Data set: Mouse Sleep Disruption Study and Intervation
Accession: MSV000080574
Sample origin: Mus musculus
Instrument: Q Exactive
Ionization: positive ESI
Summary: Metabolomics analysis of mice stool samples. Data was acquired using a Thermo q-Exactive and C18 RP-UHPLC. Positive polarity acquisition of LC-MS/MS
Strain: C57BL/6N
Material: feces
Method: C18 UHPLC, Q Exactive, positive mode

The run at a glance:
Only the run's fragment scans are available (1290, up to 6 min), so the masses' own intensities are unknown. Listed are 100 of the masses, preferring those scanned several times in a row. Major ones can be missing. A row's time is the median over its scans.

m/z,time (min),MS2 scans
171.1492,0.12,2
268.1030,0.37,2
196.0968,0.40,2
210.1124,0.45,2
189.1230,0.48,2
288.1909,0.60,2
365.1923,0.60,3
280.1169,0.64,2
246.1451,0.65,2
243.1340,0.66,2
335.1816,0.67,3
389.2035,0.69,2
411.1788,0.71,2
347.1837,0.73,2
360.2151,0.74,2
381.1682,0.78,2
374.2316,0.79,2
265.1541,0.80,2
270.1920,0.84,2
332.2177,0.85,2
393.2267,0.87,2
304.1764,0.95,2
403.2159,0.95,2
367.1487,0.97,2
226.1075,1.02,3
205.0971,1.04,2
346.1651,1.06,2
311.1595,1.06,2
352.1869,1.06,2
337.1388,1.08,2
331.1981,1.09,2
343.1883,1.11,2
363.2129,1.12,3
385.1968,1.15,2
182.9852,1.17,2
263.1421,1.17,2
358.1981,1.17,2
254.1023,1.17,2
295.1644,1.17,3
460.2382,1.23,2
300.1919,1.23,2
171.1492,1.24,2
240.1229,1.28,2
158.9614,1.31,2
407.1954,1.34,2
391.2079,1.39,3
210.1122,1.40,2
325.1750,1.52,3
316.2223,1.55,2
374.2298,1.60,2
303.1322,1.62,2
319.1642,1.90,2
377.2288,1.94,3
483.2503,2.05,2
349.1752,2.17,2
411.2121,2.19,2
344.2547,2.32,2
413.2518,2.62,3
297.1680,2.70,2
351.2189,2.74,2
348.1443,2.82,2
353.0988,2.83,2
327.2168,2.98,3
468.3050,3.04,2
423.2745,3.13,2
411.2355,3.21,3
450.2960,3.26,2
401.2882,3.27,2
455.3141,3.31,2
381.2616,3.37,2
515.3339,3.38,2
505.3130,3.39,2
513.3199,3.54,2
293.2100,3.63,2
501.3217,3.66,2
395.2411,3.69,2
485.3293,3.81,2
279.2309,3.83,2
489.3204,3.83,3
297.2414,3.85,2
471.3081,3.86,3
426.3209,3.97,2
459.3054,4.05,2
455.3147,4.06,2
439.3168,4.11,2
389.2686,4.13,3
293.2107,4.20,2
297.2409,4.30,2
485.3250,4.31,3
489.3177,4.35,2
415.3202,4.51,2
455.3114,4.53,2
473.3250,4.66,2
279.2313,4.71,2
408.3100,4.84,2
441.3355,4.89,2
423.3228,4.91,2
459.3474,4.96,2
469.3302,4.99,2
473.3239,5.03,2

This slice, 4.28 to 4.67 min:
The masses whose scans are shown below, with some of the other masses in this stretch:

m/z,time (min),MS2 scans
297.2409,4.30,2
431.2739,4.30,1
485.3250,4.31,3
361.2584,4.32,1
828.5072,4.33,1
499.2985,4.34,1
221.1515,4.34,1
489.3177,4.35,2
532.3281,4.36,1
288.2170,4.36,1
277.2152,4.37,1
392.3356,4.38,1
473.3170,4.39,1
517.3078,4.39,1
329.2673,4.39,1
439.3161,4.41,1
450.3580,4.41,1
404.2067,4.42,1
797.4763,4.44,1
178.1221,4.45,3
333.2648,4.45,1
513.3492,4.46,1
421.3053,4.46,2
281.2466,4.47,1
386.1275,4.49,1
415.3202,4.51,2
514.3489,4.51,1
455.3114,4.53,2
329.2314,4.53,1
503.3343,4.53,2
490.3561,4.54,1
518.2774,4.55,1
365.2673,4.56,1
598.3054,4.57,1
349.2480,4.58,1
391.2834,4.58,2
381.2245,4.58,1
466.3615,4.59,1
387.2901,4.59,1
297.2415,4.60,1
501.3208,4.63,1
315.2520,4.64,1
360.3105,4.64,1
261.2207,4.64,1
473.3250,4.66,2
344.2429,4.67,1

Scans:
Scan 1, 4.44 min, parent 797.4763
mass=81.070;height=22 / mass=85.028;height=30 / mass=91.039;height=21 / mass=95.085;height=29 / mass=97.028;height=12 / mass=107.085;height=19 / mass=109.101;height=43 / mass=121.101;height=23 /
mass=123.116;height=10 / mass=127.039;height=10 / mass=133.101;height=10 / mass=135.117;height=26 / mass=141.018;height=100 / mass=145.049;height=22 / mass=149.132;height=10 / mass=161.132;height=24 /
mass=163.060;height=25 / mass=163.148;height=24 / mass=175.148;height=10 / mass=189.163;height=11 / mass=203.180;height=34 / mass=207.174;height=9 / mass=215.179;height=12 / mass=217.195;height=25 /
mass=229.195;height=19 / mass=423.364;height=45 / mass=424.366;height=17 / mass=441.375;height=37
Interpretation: Small ions: 161.132 C12H17+, 135.117 C10H15+, 109.101 C8H13+, 95.085 C7H11+, 85.028 C4H5O2+. Formula: undetermined. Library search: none.

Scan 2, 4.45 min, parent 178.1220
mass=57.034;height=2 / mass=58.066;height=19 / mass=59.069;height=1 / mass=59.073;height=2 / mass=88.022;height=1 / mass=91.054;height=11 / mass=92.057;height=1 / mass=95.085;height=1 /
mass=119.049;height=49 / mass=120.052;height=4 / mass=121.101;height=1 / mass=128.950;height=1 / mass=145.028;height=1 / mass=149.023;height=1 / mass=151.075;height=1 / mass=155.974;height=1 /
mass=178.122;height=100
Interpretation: Assigned product ions: 119.049 C8H7O+, 58.066 C3H8N+. Ion formula C11H16NO+; adduct and structure open. (p = 1.00). Likely class: Benzene and substituted derivatives.
Candidates for C11H16NO [M]+, with the chance of each:
  (3-formylphenyl)methyl-trimethylazanium, C[N+](C)(C)Cc1cccc(C=O)c1 0.34
  (2-formylphenyl)methyl-trimethylazanium, C[N+](C)(C)Cc1ccccc1C=O 0.27
  trimethyl(phenacyl)azanium, C[N+](C)(C)CC(=O)c1ccccc1 0.16
  (4-formylphenyl)methyl-trimethylazanium, C[N+](C)(C)Cc1ccc(C=O)cc1 0.04
  other 0.19

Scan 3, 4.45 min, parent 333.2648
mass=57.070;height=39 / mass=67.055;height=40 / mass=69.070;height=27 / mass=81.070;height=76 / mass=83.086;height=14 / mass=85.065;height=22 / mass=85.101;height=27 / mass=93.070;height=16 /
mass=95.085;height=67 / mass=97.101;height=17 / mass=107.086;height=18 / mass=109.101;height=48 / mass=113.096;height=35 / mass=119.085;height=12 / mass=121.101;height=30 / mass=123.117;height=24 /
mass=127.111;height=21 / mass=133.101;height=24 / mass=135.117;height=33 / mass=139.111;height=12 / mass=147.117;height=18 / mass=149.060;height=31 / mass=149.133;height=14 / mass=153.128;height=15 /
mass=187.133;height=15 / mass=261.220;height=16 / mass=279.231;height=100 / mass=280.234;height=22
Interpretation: Fragment formulas: 279.231 C18H31O2+, 109.101 C8H13+, 95.085 C7H11+, 81.070 C6H9+. Likely formula C18H36O5 ([M+H]+, ion C18H37O5+). (p = 0.97). Likely class: Fatty Acyls.
Candidates for C18H36O5 [M+H]+, with the chance of each:
  9,11,12-trihydroxyoctadecanoic acid, CCCCCCC(O)C(O)CC(O)CCCCCCCC(=O)O 0.09
  10,11,12-trihydroxyoctadecanoic acid, CCCCCCC(O)C(O)C(O)CCCCCCCCC(=O)O 0.06
  9,10,12-trihydroxyoctadecanoic acid, CCCCCCC(O)CC(O)C(O)CCCCCCCC(=O)O 0.05
  other 0.80

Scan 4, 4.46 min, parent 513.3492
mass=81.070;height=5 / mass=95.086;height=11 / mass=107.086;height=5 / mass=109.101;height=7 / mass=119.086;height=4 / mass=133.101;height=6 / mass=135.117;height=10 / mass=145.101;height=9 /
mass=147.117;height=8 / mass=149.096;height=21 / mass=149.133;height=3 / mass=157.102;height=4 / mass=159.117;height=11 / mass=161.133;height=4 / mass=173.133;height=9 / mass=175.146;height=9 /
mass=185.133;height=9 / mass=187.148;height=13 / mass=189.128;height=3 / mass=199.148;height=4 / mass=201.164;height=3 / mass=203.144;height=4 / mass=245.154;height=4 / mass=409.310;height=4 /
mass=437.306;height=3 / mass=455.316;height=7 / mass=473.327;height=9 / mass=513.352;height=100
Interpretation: Small ions: 173.133 C13H17+, 159.117 C12H15+, 145.101 C11H13+, 135.117 C10H15+, 95.086 C7H11+. Formula: undetermined. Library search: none.

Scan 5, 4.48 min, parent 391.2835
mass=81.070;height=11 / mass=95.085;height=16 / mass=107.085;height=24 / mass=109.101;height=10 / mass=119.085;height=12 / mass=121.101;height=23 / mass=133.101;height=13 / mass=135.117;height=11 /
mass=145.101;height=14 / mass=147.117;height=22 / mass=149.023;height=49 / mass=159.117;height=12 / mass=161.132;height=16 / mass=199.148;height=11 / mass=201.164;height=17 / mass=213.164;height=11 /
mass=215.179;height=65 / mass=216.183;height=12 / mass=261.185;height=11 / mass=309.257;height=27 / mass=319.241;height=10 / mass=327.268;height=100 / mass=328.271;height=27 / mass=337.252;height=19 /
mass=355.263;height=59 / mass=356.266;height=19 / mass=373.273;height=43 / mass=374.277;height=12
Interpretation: Losses: H2O (water) to 373.273, H4O2 (two waters) to 355.263. Neutral formula C24H38O4 ([M+H]+); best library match 12-Ketolithocholic acid, SMILES C1(C(C)CCC(=O)O)CCC2C3CCC4CC(O)CCC4(C)C3CC(=O)C12C. Compound class: Lipids and lipid-like molecules > Steroids and steroid derivatives.

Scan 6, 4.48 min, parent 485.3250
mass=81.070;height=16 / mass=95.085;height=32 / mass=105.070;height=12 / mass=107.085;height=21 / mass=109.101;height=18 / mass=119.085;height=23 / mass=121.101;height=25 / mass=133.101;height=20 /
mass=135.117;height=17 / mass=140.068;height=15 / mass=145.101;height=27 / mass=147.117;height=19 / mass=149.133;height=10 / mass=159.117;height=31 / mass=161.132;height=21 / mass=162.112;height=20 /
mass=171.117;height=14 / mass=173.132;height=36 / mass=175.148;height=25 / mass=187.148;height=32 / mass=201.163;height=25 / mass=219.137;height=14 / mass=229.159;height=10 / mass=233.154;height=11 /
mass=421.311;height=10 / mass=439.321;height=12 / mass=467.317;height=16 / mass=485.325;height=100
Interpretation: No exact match. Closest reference: Asiatic Acid, CC1CCC2(C(=O)O)CCC3(C)C(=CCC4C5(C)CC(O)C(O)C(C)(CO)C5CCC43C)C2C1C ([M+H-H2O]+ 471.3469), shifted by +13.9793 (+O -H2). Ion formula C30H45O5+. Suggests CH2 oxidized to a carbonyl. The formula is firmer than the structure.

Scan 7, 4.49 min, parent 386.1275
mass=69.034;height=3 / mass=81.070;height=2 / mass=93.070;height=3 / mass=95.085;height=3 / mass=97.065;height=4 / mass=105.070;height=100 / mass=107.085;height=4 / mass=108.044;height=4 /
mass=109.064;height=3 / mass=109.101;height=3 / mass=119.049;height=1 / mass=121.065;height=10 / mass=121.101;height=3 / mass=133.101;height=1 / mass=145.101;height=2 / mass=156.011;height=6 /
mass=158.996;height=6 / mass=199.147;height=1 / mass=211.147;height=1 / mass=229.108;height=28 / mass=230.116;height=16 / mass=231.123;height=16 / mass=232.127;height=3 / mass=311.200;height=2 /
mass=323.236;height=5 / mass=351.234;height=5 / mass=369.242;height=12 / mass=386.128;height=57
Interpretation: Fragment formulas: 231.123 C12H15N4O+, 229.108 C12H13N4O+, 121.065 C8H9O+, 105.070 C8H9+. Likely formula C18H19N5O3S ([M+H]+, ion C18H20N5O3S+). (p = 0.89)

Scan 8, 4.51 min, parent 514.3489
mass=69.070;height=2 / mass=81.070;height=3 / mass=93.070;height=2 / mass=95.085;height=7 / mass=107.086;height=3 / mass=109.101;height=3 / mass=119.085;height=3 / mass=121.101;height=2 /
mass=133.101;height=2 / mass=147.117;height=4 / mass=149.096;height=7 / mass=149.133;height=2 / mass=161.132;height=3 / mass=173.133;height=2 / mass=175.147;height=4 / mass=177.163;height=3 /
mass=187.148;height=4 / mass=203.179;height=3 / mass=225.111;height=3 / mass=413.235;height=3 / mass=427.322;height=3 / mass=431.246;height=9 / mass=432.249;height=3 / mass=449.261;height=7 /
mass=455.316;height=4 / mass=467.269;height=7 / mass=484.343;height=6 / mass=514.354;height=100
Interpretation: Best ion formula, uncertain: C31H48NO5+. This scan alone may not settle the call. (p = 0.69)

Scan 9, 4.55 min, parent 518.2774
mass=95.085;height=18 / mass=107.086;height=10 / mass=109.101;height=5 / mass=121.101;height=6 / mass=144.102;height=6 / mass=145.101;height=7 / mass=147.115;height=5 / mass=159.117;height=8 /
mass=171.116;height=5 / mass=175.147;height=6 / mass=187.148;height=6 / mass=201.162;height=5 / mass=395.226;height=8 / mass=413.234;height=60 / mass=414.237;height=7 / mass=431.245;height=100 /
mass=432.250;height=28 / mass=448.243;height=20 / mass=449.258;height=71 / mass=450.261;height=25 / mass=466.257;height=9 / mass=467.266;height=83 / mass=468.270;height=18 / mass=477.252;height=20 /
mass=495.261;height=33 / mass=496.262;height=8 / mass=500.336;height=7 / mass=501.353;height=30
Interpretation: Small ions: 159.117 C12H15+, 145.101 C11H13+, 121.101 C9H13+, 107.086 C8H11+, 95.085 C7H11+. Ranked ion formulas (unconfirmed): C25H44NO8S+, score 0.15. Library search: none.

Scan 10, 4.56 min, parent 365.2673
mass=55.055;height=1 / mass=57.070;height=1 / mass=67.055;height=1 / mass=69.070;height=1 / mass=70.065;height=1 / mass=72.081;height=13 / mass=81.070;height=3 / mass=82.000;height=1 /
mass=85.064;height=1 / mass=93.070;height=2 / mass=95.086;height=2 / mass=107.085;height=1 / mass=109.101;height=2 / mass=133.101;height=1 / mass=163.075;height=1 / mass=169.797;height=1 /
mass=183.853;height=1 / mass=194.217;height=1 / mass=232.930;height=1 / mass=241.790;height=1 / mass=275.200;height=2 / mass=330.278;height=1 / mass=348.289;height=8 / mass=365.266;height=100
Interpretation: Best ion formula, uncertain: C22H37O4+. This scan alone may not settle the call.

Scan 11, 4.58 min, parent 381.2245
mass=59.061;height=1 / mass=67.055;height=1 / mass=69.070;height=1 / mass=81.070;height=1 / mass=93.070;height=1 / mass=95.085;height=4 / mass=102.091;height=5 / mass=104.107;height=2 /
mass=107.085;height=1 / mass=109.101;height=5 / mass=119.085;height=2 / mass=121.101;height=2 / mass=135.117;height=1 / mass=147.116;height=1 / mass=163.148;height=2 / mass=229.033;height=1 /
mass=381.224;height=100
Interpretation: Best ion formula, uncertain: C19H34NaO6+. This ion alone may not settle the call. (p = 0.77)

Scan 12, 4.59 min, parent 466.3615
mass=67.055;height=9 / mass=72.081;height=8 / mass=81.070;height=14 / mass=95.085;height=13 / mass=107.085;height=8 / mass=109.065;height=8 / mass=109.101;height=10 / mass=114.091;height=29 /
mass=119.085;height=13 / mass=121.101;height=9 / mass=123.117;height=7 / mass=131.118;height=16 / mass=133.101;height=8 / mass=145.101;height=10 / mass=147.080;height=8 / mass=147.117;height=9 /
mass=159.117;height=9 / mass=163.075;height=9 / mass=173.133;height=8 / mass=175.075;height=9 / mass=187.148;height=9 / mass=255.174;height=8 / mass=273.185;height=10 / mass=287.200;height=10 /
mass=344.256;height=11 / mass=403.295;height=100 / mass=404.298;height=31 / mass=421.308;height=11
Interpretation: Small ions: 145.101 C11H13+, 119.085 C9H11+, 109.101 C8H13+, 95.085 C7H11+, 81.070 C6H9+. Formula: undetermined. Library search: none.

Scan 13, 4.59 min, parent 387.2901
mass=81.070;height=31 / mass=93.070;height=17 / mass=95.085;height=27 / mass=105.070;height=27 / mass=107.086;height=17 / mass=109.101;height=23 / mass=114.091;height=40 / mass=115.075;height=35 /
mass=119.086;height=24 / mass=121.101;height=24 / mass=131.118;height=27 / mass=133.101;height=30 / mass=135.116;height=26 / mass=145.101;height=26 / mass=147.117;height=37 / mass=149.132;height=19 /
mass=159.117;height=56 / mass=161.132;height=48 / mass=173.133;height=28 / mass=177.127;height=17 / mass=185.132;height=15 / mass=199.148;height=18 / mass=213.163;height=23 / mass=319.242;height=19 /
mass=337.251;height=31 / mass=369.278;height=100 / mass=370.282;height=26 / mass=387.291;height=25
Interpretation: Precursor loses H2O to 369.278. Ion formula C25H39O3+; adduct and structure open. This scan alone may not settle the call. (p = 0.92)

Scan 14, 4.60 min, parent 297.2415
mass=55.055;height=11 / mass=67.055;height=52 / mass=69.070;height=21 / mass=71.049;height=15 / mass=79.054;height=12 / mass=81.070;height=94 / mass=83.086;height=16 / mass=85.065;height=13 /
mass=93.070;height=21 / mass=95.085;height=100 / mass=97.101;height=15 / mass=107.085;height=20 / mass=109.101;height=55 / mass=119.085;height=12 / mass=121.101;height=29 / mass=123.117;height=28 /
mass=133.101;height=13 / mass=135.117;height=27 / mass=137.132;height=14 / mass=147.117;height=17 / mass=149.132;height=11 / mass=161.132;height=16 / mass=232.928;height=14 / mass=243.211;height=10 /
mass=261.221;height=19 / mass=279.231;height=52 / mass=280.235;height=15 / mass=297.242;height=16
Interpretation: Fragment formulas: 95.085 C7H11+, 81.070 C6H9+. Ion formula C18H33O3+; adduct and structure open. (p = 1.00)

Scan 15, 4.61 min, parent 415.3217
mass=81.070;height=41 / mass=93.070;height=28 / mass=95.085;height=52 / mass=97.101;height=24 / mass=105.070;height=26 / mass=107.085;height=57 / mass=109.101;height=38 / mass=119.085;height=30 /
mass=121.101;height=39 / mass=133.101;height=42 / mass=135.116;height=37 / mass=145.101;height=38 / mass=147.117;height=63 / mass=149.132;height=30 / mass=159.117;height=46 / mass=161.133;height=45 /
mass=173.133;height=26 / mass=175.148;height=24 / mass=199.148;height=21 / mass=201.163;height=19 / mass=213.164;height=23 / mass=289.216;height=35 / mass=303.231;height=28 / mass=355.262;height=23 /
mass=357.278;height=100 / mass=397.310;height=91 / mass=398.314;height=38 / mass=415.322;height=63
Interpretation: Level 3: related to the [M+H]+ ion of zymosterone, CC(C)=CCCC(C)C1CCC2C3=C(CCC21C)C1(C)CCC(=O)CC1CC3, with +O2 (+31.9898 Da). Ion C27H43O3+, neutral C27H42O3. Probably two more oxygens; the site is not known. The link is tentative.

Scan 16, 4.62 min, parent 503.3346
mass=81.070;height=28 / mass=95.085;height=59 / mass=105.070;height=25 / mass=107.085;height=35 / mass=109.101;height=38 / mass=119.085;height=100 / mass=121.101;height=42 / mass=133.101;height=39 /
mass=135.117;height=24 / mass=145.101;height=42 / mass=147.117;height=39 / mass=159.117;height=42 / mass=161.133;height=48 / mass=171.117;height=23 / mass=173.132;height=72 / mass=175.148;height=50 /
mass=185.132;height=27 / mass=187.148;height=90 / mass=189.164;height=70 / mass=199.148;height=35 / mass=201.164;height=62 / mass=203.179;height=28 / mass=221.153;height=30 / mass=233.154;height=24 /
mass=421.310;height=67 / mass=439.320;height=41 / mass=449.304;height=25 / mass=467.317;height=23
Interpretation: Peaks explained: 187.148 C14H19+, 173.132 C13H17+, 119.085 C9H11+. Likely formula C30H46O6 ([M+H]+, ion C30H47O6+). (p = 0.82)

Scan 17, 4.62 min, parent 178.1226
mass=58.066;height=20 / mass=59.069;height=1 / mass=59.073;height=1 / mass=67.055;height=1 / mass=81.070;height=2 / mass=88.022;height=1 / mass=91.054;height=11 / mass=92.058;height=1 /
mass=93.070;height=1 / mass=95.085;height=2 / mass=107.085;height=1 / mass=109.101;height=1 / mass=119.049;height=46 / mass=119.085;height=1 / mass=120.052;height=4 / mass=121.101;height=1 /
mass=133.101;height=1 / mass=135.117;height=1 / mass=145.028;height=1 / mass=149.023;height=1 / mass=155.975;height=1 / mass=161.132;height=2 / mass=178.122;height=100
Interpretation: Fragments: 119.049 C8H7O+, 91.054 C7H7+, 58.066 C3H8N+. Ion formula C11H16NO+; adduct and structure open. (p = 1.00). Likely class: Benzene and substituted derivatives.
Candidates for C11H16NO [M]+, with the chance of each:
  (3-formylphenyl)methyl-trimethylazanium, C[N+](C)(C)Cc1cccc(C=O)c1 0.34
  (2-formylphenyl)methyl-trimethylazanium, C[N+](C)(C)Cc1ccccc1C=O 0.27
  trimethyl(phenacyl)azanium, C[N+](C)(C)CC(=O)c1ccccc1 0.16
  (4-formylphenyl)methyl-trimethylazanium, C[N+](C)(C)Cc1ccc(C=O)cc1 0.04
  other 0.19

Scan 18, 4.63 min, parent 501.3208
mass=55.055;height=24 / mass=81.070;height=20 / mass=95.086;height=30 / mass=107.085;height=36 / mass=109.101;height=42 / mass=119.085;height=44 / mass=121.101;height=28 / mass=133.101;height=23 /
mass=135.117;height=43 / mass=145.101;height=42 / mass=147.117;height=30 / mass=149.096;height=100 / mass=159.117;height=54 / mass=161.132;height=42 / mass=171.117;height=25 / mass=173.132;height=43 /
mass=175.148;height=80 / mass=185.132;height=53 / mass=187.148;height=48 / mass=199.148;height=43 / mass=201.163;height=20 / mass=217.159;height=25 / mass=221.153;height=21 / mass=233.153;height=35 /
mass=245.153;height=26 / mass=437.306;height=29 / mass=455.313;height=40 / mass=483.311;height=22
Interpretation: Peaks explained: 187.148 C14H19+, 185.132 C14H17+, 175.148 C13H19+, 159.117 C12H15+, 149.096 C10H13O+, 119.085 C9H11+. Ion formula C30H45O6+; adduct and structure open. (p = 1.00) Likely class: Prenol lipids.

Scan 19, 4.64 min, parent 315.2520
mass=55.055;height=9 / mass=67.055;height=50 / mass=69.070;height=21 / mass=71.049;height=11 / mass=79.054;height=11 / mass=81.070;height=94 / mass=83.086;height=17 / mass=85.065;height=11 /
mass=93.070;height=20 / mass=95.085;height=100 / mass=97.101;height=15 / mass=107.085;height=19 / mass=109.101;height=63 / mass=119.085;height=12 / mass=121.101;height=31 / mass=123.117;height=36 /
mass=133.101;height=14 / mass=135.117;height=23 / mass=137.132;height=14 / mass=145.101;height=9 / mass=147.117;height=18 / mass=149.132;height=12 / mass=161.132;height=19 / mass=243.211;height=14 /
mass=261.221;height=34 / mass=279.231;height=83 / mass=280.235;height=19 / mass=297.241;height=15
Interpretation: Assigned ions: 279.231 C18H31O2+, 95.085 C7H11+, 81.070 C6H9+. Likely formula C18H34O4 ([M+H]+, ion C18H35O4+). (p = 0.81).
Candidates for C18H34O4 [M+H]+, with the chance of each:
  18-hydroxy-(9,10)-epoxy-octadecanoate, O=C(O)CCCCCCCC1OC1CCCCCCCCO 0.10
  other 0.90

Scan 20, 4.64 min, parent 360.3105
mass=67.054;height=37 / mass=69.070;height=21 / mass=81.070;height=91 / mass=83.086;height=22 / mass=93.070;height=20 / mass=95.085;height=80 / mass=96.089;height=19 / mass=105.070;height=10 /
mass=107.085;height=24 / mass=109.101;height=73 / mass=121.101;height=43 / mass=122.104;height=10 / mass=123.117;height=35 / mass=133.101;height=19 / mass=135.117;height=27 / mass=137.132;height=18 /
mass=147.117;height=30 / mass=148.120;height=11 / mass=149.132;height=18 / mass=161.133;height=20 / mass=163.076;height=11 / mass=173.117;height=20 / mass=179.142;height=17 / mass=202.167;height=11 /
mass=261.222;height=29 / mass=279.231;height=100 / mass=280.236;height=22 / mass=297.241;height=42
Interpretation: Fragment formulas: 279.231 C18H31O2+, 109.101 C8H13+, 95.085 C7H11+, 81.070 C6H9+. Likely formula C20H38O4 ([M+NH4]+, ion C20H42NO4+). (p = 0.87)

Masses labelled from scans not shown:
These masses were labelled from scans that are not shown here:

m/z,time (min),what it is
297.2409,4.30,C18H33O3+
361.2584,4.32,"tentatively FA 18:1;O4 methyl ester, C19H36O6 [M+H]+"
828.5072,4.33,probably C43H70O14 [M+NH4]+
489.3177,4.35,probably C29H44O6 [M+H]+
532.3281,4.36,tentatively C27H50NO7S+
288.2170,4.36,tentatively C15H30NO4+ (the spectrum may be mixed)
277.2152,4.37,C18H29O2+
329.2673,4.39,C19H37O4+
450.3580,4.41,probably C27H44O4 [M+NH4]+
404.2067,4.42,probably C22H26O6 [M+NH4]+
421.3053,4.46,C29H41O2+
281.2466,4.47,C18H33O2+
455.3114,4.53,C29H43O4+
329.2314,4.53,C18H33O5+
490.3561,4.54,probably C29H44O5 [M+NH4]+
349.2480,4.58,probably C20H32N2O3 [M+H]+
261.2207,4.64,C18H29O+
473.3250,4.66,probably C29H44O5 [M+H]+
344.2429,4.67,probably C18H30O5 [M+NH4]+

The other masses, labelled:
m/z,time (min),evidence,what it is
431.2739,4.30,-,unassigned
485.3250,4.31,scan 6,C30H45O5+
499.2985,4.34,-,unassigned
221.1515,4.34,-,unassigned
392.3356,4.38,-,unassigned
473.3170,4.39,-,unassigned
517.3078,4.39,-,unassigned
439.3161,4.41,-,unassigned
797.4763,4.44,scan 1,unassigned
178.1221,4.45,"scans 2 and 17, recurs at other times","C11H16NO+ (perhaps background, or a peak's tail)"
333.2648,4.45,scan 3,probably C18H36O5 [M+H]+
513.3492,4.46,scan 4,unassigned
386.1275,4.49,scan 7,probably C18H19N5O3S [M+H]+
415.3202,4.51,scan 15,probably C27H42O3 [M+H]+
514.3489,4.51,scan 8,tentatively C31H48NO5+
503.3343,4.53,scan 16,probably C30H46O6 [M+H]+
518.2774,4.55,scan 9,unassigned
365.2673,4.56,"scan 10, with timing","tentatively C22H37O4+, though it may just be [M+Na]+ of the molecule that gives 360.3105 (C20H38O4)"
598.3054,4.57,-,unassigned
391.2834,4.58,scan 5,"putatively 12-Ketolithocholic acid, C24H38O4 [M+H]+"
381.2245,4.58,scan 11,tentatively C19H34NaO6+
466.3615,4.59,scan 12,unassigned
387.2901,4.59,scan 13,probably C25H39O3+
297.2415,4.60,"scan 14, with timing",probably [M+H-H2O]+ of the molecule that gives 315.2520 (C18H34O4)
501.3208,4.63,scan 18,C30H45O6+
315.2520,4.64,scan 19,probably C18H34O4 [M+H]+
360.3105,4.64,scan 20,probably C20H38O4 [M+NH4]+

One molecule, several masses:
- At 4.64 min, 2 masses probably come from one molecule, C18H34O4: 315.2520 [M+H]+ and 297.2415 [M+H-H2O]+.